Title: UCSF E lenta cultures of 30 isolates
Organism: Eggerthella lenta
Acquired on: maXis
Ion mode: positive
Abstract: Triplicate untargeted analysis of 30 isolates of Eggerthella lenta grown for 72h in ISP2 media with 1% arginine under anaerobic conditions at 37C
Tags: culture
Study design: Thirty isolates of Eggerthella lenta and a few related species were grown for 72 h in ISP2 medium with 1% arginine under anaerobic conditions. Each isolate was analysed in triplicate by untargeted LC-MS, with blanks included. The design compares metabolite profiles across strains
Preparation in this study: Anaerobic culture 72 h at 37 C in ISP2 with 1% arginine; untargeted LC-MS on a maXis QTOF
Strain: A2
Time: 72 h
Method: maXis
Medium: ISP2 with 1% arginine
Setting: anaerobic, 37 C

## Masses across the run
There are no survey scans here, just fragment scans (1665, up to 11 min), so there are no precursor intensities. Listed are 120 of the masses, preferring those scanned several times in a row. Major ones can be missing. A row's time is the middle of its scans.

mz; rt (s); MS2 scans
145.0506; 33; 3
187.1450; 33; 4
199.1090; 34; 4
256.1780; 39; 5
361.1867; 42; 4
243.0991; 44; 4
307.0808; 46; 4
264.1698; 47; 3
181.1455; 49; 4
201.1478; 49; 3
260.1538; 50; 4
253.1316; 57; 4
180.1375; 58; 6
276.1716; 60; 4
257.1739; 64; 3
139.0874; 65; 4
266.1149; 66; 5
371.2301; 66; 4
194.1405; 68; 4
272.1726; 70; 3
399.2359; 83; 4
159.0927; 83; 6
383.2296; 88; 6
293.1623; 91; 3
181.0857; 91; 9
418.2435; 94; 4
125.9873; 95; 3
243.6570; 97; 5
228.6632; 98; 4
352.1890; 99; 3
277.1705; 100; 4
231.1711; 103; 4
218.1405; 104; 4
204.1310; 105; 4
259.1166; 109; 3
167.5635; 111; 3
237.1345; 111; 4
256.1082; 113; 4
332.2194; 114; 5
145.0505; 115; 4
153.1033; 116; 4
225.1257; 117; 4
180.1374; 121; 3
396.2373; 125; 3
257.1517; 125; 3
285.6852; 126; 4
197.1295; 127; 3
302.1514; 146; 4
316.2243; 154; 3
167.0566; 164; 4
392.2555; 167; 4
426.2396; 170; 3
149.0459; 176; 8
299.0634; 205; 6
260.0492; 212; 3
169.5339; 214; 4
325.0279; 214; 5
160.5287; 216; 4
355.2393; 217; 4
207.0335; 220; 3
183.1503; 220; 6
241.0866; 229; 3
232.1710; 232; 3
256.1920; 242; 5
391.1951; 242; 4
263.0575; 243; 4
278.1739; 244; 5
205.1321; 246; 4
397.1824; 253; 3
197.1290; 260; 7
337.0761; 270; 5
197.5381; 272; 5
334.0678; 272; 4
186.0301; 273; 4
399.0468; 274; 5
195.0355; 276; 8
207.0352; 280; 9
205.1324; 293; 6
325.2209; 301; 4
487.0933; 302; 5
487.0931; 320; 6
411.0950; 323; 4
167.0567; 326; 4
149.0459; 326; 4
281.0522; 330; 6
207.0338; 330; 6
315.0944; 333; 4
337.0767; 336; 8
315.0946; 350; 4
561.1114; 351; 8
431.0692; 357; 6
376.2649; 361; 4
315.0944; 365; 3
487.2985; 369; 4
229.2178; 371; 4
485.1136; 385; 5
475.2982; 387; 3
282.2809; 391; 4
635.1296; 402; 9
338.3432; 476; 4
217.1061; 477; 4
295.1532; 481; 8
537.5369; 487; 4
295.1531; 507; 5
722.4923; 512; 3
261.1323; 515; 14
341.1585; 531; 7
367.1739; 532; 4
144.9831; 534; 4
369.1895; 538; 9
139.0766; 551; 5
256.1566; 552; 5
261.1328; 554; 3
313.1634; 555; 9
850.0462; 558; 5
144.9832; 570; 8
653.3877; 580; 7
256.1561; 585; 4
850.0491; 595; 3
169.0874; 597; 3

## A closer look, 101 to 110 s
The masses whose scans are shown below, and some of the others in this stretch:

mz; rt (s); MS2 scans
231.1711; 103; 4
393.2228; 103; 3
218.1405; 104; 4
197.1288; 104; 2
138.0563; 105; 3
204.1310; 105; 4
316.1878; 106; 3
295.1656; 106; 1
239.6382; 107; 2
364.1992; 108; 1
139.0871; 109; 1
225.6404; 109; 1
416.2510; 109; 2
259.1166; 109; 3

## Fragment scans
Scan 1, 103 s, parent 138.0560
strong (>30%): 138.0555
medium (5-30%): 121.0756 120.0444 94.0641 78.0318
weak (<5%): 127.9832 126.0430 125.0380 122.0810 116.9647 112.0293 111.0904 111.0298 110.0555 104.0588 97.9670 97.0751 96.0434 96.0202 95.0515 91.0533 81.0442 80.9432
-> The ion is C7H8NO2+. This scan alone may not settle the call.

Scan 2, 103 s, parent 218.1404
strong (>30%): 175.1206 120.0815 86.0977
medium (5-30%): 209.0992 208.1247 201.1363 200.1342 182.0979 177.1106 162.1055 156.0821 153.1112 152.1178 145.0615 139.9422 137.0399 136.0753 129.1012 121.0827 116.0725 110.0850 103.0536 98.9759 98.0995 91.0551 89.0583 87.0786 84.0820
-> Ion formula probably C10H20NO4+. This scan alone may not settle the call.

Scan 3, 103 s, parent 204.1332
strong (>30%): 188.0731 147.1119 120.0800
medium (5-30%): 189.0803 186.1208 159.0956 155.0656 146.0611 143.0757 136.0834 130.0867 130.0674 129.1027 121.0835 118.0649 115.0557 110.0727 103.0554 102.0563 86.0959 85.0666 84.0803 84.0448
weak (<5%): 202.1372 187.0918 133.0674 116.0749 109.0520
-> Ion formula probably C8H18N3O3+. The call may need more than this one scan.

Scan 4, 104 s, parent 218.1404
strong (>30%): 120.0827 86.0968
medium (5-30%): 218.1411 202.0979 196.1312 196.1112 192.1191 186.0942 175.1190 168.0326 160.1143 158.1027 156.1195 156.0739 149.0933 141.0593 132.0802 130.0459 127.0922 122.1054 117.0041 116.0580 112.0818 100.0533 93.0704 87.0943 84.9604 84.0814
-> The ion is C10H20NO4+. This scan alone may not settle the call.

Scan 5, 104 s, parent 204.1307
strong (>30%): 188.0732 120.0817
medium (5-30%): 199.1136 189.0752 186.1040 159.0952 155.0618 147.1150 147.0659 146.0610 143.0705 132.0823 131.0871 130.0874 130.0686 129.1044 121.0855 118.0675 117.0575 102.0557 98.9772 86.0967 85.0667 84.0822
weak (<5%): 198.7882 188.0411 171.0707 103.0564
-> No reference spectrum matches. No formula scored well.

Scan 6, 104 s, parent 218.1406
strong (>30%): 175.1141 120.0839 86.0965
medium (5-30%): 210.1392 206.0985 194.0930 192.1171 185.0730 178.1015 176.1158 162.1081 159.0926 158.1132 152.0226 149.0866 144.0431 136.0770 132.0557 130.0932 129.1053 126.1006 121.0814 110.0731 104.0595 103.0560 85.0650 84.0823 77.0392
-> The ion is C10H20NO4+. This scan alone may not settle the call. Much of the strong signal is not assigned to this ion.

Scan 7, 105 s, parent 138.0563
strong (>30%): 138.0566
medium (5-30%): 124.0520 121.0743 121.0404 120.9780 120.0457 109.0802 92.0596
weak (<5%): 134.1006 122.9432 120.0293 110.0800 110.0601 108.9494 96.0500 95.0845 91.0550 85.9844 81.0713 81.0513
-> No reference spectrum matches. No formula scored well. Precursor loses H2O to 120.0457, CO to 110.0601. Small ions: 91.0550 C7H7+.

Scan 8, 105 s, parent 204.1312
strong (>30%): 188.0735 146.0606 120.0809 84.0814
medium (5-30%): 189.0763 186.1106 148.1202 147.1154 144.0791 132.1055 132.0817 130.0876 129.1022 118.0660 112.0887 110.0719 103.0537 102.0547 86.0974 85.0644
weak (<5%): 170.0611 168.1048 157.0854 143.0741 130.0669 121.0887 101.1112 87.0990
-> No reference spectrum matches. No formula scored well.

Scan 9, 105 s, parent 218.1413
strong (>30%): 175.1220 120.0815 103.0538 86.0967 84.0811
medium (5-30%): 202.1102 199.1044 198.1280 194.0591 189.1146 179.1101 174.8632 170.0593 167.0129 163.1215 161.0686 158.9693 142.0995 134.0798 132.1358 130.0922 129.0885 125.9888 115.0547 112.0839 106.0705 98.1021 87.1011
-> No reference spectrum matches. No formula scored well. Small ions: 86.0967 C5H12N+, 84.0811 C5H10N+.

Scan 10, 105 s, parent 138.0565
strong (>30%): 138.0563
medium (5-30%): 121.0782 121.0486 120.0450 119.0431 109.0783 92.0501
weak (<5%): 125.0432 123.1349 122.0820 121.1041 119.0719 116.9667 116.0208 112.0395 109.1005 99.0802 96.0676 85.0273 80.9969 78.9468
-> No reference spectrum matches. No formula scored well. Precursor loses H2O to 120.0450, CH2O2 to 92.0501. Small ions: 112.0395 C5H6NO2+, 92.0501 C6H6N+.

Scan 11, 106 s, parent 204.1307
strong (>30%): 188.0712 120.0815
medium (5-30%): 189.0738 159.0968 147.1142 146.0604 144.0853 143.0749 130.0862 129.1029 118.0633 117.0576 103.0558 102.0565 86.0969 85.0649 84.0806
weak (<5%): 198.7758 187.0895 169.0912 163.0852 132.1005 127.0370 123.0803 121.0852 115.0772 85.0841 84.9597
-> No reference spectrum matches. No formula scored well. Small ions: 129.1029 C6H13N2O+.

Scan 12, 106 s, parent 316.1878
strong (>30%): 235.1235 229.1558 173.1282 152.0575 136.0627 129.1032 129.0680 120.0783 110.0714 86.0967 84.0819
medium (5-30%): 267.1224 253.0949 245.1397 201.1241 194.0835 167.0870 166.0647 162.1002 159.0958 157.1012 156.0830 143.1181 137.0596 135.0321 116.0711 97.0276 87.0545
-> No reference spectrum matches. No formula scored well. Small ions: 129.1032 C6H13N2O+, 116.0711 C5H10NO2+, 87.0545 C3H7N2O+, 86.0967 C5H12N+, 84.0819 C5H10N+.

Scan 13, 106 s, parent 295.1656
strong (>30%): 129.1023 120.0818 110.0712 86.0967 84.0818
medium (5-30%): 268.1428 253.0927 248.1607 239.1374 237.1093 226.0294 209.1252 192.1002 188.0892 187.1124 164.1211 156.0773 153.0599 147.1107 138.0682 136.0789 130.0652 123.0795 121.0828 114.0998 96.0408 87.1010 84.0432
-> Ion formula probably C15H23N2O4+.
Fragment ions: 268.1428 = C13H20N2O4+•; 187.1124 = C13H15O+; 138.0682 = C8H10O2+•; 130.0652 = C9H8N+; 129.1023 = C6H13N2O+; 120.0818 = C8H10N+; 86.0967 = C5H12N+; 84.0818 = C5H10N+

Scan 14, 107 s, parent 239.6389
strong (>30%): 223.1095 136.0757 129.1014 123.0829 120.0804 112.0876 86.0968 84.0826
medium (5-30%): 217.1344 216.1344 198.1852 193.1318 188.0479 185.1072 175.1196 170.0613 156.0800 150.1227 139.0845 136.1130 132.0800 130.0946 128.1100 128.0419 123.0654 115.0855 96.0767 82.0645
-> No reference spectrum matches. No formula scored well.

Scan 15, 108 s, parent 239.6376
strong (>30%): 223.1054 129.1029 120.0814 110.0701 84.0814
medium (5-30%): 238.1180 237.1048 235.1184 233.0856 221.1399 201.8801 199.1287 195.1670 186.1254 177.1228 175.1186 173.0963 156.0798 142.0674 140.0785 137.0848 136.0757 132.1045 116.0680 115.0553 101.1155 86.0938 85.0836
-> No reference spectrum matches. No formula scored well.

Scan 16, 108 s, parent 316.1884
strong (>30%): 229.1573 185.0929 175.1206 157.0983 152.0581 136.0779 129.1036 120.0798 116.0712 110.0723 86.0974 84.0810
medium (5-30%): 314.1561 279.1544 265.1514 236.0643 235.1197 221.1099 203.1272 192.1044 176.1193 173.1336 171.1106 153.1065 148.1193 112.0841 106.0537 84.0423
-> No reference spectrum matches. No formula scored well. Small ions: 173.1336 C13H17+, 116.0712 C5H10NO2+, 86.0974 C5H12N+, 84.0810 C5H10N+.

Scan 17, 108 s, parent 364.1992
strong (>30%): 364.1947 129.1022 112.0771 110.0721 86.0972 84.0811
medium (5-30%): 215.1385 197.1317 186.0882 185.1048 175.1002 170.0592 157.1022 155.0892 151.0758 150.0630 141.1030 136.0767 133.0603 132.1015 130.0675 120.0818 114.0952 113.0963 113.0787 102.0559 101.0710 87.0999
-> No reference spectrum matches. No formula scored well. Small ions: 157.1022 C12H13+, 141.1030 C7H13N2O+, 136.0767 C8H10NO+, 120.0818 C8H10N+, 102.0559 C4H8NO2+, 101.0710 C4H9N2O+, 86.0972 C5H12N+, 84.0811 C5H10N+.

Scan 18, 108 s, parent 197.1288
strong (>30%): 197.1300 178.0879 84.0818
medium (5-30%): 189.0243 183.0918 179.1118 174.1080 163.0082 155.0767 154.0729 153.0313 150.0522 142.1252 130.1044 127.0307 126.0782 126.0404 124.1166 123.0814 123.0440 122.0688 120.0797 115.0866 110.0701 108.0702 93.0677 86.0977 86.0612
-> Ion formula probably C10H17N2O2+.

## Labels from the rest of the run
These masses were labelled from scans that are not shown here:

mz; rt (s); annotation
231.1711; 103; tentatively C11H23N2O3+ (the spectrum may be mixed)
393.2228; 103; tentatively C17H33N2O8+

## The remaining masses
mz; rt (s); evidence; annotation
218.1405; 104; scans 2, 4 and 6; tentatively C10H20NO4+
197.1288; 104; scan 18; tentatively C10H17N2O2+
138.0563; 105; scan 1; probably C7H8NO2+
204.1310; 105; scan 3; tentatively C8H18N3O3+
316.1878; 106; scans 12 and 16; no label
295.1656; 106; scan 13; tentatively C15H23N2O4+
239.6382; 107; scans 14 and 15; no label
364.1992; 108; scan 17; no label
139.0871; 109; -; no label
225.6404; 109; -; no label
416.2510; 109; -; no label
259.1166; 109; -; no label